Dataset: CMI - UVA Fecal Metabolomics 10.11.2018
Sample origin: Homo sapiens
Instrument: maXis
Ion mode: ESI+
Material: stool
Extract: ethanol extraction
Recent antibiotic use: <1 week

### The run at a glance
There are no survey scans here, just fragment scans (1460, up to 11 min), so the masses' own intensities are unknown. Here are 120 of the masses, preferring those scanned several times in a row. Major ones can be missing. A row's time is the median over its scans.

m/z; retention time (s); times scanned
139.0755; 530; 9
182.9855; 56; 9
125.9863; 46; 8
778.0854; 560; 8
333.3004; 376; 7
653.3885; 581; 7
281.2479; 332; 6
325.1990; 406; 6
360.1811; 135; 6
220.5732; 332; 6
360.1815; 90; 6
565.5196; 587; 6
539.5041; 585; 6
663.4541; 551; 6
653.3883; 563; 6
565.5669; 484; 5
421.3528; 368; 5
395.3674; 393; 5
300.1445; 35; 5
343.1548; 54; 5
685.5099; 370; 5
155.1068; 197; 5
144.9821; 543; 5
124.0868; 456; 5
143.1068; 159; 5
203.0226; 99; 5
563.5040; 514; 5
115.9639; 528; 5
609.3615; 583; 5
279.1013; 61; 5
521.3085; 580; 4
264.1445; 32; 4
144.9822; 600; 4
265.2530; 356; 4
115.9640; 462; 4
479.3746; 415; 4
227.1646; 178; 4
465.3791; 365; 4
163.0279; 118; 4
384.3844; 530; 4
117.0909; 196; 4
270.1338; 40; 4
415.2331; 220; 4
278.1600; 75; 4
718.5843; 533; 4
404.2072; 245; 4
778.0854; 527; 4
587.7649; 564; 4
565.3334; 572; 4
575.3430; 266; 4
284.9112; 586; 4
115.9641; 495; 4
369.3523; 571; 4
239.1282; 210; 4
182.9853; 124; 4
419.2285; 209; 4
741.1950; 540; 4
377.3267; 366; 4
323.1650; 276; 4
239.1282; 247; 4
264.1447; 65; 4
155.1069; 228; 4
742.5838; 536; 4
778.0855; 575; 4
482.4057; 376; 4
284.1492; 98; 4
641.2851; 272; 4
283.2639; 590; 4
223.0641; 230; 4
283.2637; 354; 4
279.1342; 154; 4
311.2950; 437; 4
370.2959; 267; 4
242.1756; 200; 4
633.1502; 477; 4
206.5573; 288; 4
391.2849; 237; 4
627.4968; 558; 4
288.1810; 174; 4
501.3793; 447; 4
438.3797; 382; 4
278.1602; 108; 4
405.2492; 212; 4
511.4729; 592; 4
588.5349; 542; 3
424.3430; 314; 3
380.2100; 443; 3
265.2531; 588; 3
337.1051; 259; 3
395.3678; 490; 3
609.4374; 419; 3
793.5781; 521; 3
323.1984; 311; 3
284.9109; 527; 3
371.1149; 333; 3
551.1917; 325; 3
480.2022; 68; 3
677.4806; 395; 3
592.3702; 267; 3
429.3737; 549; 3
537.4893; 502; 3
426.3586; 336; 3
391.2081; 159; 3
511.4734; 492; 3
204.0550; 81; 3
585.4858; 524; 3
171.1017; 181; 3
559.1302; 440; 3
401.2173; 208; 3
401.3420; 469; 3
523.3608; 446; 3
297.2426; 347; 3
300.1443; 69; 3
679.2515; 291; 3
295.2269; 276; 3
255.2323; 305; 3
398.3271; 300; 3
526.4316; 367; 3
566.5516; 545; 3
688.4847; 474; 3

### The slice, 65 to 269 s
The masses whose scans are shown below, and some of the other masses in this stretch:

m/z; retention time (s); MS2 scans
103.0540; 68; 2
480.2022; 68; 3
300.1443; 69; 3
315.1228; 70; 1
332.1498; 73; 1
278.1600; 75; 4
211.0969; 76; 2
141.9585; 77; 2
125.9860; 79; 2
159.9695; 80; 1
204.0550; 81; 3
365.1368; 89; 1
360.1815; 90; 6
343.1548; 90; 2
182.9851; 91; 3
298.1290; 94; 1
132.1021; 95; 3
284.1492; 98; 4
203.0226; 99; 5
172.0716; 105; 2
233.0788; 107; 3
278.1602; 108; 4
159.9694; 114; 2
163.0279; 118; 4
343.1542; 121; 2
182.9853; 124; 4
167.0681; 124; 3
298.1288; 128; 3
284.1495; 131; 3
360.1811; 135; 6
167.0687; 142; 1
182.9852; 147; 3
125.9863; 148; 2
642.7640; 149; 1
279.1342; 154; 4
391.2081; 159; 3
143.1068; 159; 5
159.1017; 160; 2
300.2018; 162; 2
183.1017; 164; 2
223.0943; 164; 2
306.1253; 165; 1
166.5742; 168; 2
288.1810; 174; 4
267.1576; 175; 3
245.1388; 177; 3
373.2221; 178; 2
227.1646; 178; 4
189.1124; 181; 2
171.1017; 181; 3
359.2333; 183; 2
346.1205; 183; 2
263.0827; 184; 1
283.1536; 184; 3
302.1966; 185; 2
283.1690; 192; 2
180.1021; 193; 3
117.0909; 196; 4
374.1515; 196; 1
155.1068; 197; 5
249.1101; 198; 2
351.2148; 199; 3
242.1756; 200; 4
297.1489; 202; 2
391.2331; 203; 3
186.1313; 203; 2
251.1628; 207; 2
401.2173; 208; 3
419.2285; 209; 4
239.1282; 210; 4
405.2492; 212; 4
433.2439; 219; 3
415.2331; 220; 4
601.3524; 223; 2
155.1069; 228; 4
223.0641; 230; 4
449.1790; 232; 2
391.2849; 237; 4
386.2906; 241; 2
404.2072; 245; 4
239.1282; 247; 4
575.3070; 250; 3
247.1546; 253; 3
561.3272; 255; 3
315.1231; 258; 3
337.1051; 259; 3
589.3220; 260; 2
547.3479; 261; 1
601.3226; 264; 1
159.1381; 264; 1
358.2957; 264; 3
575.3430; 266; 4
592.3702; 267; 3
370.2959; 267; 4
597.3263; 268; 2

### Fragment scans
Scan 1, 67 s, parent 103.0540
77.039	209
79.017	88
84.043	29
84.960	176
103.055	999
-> Composition C8H7+; not identified further. Possibly formed in the source.

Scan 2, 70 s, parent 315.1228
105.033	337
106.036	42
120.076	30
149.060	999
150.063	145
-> [M+H]+ of C18H18O5, probably Diethylene glycol dibenzoate, O=C(OCCOCCOC(=O)c1ccccc1)c1ccccc1. A better scan would help confirm this.
Assigned peaks: 105.033 = C7H5O+ benzoyl | 149.060 = C9H9O2+ loss of C9H10O3
Structure candidates for C18H18O5 [M+H]+, most likely first: Diethylene glycol dibenzoate, O=C(OCCOCCOC(=O)c1ccccc1)c1ccccc1 (87%) | other (13%)

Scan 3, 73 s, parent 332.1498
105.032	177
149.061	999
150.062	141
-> Best structure, with high confidence: Diethylene glycol dibenzoate, O=C(OCCOCCOC(=O)c1ccccc1)c1ccccc1 (C18H18O5, [M+NH4]+). A better scan would help confirm this.
Assigned peaks: 149.061 = C9H9O2+ loss of C9H13NO3
Structure candidates for C18H18O5 [M+NH4]+, most likely first: Diethylene glycol dibenzoate, O=C(OCCOCCOC(=O)c1ccccc1)c1ccccc1 (91%) | other (9%)

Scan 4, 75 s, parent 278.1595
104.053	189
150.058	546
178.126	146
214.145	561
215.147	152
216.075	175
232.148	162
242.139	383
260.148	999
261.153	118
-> Ion formula probably C12H24NO6+. A better scan would help confirm this.

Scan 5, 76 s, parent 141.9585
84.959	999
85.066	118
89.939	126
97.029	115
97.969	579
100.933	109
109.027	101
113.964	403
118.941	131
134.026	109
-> Reads as inorganic or metal-containing ion.

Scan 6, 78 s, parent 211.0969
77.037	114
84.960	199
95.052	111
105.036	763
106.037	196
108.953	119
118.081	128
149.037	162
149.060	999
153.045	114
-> Composition C11H15O4+; not identified further. A better scan would help confirm this. Much of the strong signal is not assigned to this ion.

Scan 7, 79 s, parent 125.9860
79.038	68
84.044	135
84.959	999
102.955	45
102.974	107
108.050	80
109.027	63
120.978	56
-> Likely calcium adduct ion: CaC3H4NO2+.

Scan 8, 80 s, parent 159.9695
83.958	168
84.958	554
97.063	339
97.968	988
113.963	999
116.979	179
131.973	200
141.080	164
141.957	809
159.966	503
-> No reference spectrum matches. Formula: undetermined. Losses from the precursor: CO to 131.973, CH2O2 to 113.963.

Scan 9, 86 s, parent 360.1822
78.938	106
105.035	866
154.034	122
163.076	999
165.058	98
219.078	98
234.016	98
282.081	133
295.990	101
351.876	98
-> Composition C20H26NO5+; not identified further. A better scan would help confirm this.

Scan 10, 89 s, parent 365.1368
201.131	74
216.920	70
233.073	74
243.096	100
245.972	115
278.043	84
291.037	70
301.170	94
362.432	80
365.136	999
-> Composition C20H22NaO5+; not identified further. This ion alone may not settle the call.

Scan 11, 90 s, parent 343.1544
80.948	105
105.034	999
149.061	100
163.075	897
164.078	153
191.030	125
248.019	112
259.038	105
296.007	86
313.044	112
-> Tentatively Di(propylene glycol) dibenzoate, CC(COCC(C)OC(=O)c1ccccc1)OC(=O)c1ccccc1 or a related isomer (C20H22O5, [M+H]+).
Assigned peaks: 105.034 = C7H5O+ | 149.061 = C9H9O2+ loss of C11H14O3 | 163.075 = C10H11O2+ loss of C10H12O3
Structure candidates for C20H22O5 [M+H]+, most likely first: Di(propylene glycol) dibenzoate, CC(COCC(C)OC(=O)c1ccccc1)OC(=O)c1ccccc1 (42%) | 2-(2-benzoyloxypropoxy)propyl benzoate, CC(COC(=O)c1ccccc1)OCC(C)OC(=O)c1ccccc1 (24%) | 3-(3-benzoyloxypropoxy)propyl benzoate, O=C(OCCCOCCCOC(=O)c1ccccc1)c1ccccc1 (11%) | other (23%)

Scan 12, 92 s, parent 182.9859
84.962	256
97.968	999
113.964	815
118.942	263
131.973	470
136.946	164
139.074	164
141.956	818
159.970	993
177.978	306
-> Reads as inorganic or metal-containing ion.

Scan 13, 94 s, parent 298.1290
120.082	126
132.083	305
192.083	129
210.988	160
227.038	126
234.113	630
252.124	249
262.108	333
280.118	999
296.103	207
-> Composition C14H20NO6+; not identified further.

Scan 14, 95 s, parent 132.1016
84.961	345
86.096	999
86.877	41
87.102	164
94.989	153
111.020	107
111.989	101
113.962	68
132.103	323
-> Tentatively Leucine, CC(C)CC(N)C(=O)O or a related isomer (C6H13NO2, [M+H]+). A better scan would help confirm this.
Assigned peaks: 86.096 = C5H12N+ loss of CH2O2 | 132.103 = precursor

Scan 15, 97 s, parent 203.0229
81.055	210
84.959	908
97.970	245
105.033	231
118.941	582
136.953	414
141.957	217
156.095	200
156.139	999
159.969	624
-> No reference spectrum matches. Formula: undetermined.

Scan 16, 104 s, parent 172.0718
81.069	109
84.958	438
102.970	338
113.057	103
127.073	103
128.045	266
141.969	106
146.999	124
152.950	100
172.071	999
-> Ion formula probably C6H10N3O3+.

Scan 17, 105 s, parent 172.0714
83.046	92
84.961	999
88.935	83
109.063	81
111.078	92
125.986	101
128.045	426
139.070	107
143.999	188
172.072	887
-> Ion formula probably C6H10N3O3+. This spectrum alone may not be enough to confirm it.

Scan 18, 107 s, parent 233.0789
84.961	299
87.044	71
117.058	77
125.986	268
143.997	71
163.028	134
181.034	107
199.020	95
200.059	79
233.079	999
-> Composition C11H14NaO4+; not identified further. This ion alone may not settle the call.

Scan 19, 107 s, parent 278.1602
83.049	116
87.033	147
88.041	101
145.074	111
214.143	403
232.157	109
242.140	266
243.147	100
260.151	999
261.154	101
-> Composition C12H24NO6+; not identified further. A better scan would help confirm this.

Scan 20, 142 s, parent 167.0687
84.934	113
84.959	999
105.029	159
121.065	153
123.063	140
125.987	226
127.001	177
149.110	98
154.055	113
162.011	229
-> Reads as inorganic or metal-containing ion. A better scan would help confirm this.

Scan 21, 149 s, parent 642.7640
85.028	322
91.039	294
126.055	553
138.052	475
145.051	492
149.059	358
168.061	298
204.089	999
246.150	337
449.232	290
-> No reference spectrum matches. Formula: undetermined. Low-mass fragments fit 145.051 C7H5N4+, 126.055 C6H8NO2+, 91.039 C3H7O3+, 85.028 C4H5O2+.

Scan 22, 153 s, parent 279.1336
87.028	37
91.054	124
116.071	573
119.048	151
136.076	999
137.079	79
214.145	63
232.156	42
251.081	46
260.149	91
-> Tentatively tyrosyl-proline, NC(Cc1ccc(O)cc1)C(=O)N1CCCC1C(=O)O or a related isomer (C14H18N2O4, [M+H]+). A better scan would help confirm this.
Assigned peaks: 91.054 = C7H7+ loss of C7H12N2O4 | 116.071 = C5H10NO2+ loss of C9H9NO2 | 119.048 = C8H7O+ loss of C6H12N2O3 | 136.076 = C8H10NO+ loss of C6H9NO3
Structure candidates for C14H18N2O4 [M+H]+, most likely first: tyrosyl-proline, NC(Cc1ccc(O)cc1)C(=O)N1CCCC1C(=O)O (35%) | other (65%)

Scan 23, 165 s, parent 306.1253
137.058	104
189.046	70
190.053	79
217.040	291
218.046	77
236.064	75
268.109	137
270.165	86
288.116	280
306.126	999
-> Ion formula probably C15H17FN3O3+.

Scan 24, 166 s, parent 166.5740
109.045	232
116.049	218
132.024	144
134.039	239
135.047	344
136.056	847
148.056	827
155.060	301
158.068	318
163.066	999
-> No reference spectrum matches. Formula: undetermined.

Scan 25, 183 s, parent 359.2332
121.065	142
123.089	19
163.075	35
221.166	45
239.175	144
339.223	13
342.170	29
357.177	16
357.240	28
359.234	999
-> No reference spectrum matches. Candidate ion formulas, none certain: C21H31N2O3+, score 0.35. Low-mass fragments fit 121.065 C8H9O+.

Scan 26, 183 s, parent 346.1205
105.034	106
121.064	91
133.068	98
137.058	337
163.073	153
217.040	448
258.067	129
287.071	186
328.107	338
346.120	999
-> [M+H]+ of C17H16FN3O4; best candidate, uncertain: 3-oxociprofloxacin, O=C1CN(c2cc3c(cc2F)c(=O)c(C(=O)O)cn3C2CC2)CCN1.
Assigned peaks: 121.064 = C6H7N3+• | 137.058 = C6H7N3O+• | 163.073 = C8H9N3O+• | 346.120 = precursor
Structure candidates for C17H16FN3O4 [M+H]+, most likely first: 3-oxociprofloxacin, O=C1CN(c2cc3c(cc2F)c(=O)c(C(=O)O)cn3C2CC2)CCN1 (68%) | other (32%)

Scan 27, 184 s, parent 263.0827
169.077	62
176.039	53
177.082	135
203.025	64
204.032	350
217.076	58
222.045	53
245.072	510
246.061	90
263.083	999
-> Ion formula probably C13H12FN2O3+.
Assigned peaks: 177.082 = C10H10FN2+ loss of C3H2O3 | 245.072 = C13H10FN2O2+ loss of H2O | 263.083 = precursor
Structure candidates for C13H11FN2O3 [M+H]+, most likely first: Nc1cc2c(cc1F)c(=O)c(C(=O)O)cn2C1CC1 (21%) | Nc1c(F)ccc2c1c(=O)c(C(=O)O)cn2C1CC1 (6%) | other (73%)

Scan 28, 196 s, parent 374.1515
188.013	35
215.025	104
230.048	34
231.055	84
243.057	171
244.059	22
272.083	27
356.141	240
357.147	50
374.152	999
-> Tentatively N-acetylciprofloxacin, CC(=O)N1CCN(c2cc3c(cc2F)c(=O)c(C(=O)O)cn3C2CC2)CC1 or a related isomer (C19H20FN3O4, [M+H]+).
Assigned peaks: 272.083 = C14H11FN3O2+ loss of C5H10O2 | 356.141 = C19H19FN3O3+ loss of H2O | 374.152 = precursor
Structure candidates for C19H20FN3O4 [M+H]+, most likely first: N-acetylciprofloxacin, CC(=O)N1CCN(c2cc3c(cc2F)c(=O)c(C(=O)O)cn3C2CC2)CC1 (39%) | other (61%)

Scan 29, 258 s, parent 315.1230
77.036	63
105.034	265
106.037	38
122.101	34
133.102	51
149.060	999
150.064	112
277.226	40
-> Tentatively Diethylene glycol dibenzoate, O=C(OCCOCCOC(=O)c1ccccc1)c1ccccc1 or a related isomer (C18H18O5, [M+H]+). A better scan would help confirm this.
Assigned peaks: 105.034 = C7H5O+ | 133.102 = C10H13+ loss of C8H6O5 | 149.060 = C9H9O2+ loss of C9H10O3
Structure candidates for C18H18O5 [M+H]+, most likely first: Diethylene glycol dibenzoate, O=C(OCCOCCOC(=O)c1ccccc1)c1ccccc1 (39%) | other (61%)

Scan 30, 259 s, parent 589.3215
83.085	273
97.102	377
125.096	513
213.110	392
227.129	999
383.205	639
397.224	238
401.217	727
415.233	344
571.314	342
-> Composition C29H49O12+; not identified further.
Assigned peaks: 83.085 = C6H11+ | 97.102 = C7H13+ | 125.096 = C8H13O+ | 383.205 = C20H31O7+ | 401.217 = C20H33O8+ loss of C9H16O4 | 415.233 = C21H35O8+ loss of C8H14O4 | 571.314 = C29H47O11+ loss of H2O

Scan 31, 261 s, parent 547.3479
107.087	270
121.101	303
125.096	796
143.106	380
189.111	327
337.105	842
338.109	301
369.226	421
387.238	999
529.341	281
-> Ion formula probably C28H51O10+.
Assigned peaks: 121.101 = C9H13+ | 125.096 = C8H13O+ | 143.106 = C8H15O2+ | 369.226 = C20H33O6+ loss of C8H18O4 | 387.238 = C20H35O7+ loss of C8H16O3
Structure candidates for C28H50O10 [M+H]+, most likely first: 3-O-Mycarosylerythronolide B, CCC1OC(=O)C(C)C(OC2CC(C)(O)C(O)C(C)O2)C(C)C(O)C(C)(O)CC(C)C(=O)C(C)C(O)C1C (21%) | 3-O-(alpha-oleandrosyl)erythronolide B, CCC1OC(=O)C(C)C(OC2CC(OC)C(O)C(C)O2)C(C)C(O)C(C)(O)CC(C)C(=O)C(C)C(O)C1C (4%) | other (75%)

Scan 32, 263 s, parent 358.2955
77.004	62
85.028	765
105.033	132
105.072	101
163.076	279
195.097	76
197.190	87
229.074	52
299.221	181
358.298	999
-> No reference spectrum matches. Candidate ion formulas, none certain: C20H40NO4+, score 0.53. Assuming C20H40NO4+: assigned product ions: 299.221 C17H31O4+, 197.190 C13H25O+, 163.076 C10H11O2+, 105.033 C7H5O+, 85.028 C4H5O2+. Losses from the precursor: C3H9N to 299.221.

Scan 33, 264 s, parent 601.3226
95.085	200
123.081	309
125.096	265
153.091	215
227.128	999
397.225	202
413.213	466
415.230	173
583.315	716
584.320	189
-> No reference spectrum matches. Candidate ion formulas, none certain: C31H45N4O8+, score 0.08. Low-mass fragments fit 125.096 C8H13O+.

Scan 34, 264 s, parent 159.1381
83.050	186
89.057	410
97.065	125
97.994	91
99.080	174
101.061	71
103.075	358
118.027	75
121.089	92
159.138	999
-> Likely formula C9H18O2 ([M+H]+, ion C9H19O2+).

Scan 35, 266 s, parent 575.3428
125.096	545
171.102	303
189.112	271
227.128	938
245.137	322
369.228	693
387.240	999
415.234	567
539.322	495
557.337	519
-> Composition C29H51O11+; not identified further.
Assigned peaks: 125.096 = C8H13O+ | 171.102 = C9H15O3+ | 189.112 = C9H17O4+ | 227.128 = C12H19O4+ | 369.228 = C20H33O6+ | 415.234 = C21H35O8+ loss of C8H16O3 | 539.322 = C29H47O9+ loss of 2 H2O

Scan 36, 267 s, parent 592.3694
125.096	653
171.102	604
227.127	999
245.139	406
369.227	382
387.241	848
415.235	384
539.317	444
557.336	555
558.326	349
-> Composition C29H54NO11+; not identified further. A better scan would help confirm this.

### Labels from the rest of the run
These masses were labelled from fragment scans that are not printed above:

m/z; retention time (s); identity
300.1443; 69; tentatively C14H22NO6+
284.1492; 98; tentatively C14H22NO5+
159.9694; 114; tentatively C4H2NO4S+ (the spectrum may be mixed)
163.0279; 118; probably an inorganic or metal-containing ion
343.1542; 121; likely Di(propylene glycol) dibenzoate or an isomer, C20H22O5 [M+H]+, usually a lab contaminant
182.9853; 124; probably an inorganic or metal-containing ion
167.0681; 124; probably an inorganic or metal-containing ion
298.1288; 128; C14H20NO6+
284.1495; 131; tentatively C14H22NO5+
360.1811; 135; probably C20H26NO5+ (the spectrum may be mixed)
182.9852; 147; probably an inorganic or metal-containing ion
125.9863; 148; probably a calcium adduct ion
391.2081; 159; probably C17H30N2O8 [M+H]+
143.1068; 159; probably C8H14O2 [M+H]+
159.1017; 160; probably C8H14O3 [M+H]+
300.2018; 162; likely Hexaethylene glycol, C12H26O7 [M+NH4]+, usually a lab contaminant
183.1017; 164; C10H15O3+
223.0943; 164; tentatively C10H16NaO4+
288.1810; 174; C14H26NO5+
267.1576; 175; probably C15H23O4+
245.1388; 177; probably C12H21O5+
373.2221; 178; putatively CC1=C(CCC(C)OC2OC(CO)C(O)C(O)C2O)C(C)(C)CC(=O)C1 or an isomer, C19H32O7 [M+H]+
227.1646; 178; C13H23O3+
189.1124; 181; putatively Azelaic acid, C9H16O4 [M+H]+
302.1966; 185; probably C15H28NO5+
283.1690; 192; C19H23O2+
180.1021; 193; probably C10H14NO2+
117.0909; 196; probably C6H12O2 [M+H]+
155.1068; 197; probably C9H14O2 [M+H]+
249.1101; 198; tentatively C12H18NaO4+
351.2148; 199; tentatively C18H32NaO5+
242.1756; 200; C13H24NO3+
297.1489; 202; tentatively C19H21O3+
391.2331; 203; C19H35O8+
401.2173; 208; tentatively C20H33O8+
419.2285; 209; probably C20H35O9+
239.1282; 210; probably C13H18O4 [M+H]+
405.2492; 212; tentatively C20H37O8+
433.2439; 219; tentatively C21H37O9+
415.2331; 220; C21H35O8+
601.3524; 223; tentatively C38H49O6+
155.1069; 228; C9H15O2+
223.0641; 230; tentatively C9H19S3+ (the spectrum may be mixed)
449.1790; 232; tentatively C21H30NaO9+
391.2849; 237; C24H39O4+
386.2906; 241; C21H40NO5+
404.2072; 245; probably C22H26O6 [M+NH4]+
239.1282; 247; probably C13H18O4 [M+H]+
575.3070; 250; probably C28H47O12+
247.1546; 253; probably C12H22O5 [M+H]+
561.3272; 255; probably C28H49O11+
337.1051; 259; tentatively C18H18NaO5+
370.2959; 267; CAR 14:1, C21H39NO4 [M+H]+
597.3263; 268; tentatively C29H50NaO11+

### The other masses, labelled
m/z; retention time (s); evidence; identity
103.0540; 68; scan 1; probably C8H7+
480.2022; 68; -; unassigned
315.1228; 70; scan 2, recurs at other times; likely Diethylene glycol dibenzoate, C18H18O5 [M+H]+, usually a lab contaminant (perhaps background, or a peak's tail)
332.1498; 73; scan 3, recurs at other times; likely Diethylene glycol dibenzoate, C18H18O5 [M+NH4]+, usually a lab contaminant (perhaps background, or a peak's tail)
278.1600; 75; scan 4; tentatively C12H24NO6+
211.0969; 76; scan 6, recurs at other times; probably C11H15O4+ (the spectrum may be mixed) (perhaps background, or a peak's tail)
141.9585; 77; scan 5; probably an inorganic or metal-containing ion
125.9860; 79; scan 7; probably a calcium adduct ion
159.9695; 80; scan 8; unassigned
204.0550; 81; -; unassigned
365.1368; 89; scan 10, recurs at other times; probably C20H22NaO5+ (perhaps background, or a peak's tail)
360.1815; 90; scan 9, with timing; probably [M+NH4]+ of the molecule that gives 343.1548 (tentatively Di(propylene glycol) dibenzoate or an isomer), usually a lab contaminant
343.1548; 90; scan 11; tentatively Di(propylene glycol) dibenzoate or an isomer, C20H22O5 [M+H]+, usually a lab contaminant
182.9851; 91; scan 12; probably an inorganic or metal-containing ion
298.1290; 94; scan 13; probably C14H20NO6+
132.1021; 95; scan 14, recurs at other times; tentatively Leucine or an isomer, C6H13NO2 [M+H]+ (perhaps background, or a peak's tail)
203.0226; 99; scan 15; unassigned
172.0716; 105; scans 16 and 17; tentatively C6H10N3O3+
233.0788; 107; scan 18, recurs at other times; probably C11H14NaO4+ (perhaps background, or a peak's tail)
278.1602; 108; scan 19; probably C12H24NO6+
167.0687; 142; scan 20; probably an inorganic or metal-containing ion
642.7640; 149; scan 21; unassigned
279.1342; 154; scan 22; tentatively tyrosyl-proline or an isomer, C14H18N2O4 [M+H]+
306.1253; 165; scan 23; tentatively C15H17FN3O3+
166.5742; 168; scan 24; unassigned
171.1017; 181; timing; probably [M+H-H2O]+ of the molecule that gives 189.1124 (putatively Azelaic acid)
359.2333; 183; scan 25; unassigned
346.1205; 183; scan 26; tentatively 3-oxociprofloxacin, C17H16FN3O4 [M+H]+
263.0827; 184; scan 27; tentatively C13H12FN2O3+
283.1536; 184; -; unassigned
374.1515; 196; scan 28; tentatively N-acetylciprofloxacin or an isomer, C19H20FN3O4 [M+H]+
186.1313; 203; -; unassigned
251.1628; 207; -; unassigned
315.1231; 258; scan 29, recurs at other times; tentatively Diethylene glycol dibenzoate or an isomer, C18H18O5 [M+H]+, usually a lab contaminant (perhaps background, or a peak's tail)
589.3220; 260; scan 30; C29H49O12+
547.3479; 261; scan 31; tentatively C28H51O10+
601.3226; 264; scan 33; unassigned
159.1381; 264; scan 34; probably C9H18O2 [M+H]+
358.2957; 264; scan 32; unassigned
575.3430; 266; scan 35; C29H51O11+
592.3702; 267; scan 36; probably C29H54NO11+

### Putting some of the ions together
- At 90 s, 2 masses probably come from one molecule, tentatively Di(propylene glycol) dibenzoate or an isomer (C20H22O5), usually a lab contaminant: 343.1548 [M+H]+ and 360.1815 [M+NH4]+.
- At 181 s, 2 masses probably come from one molecule, putatively Azelaic acid (C9H16O4): 189.1124 [M+H]+ and 171.1017 [M+H-H2O]+.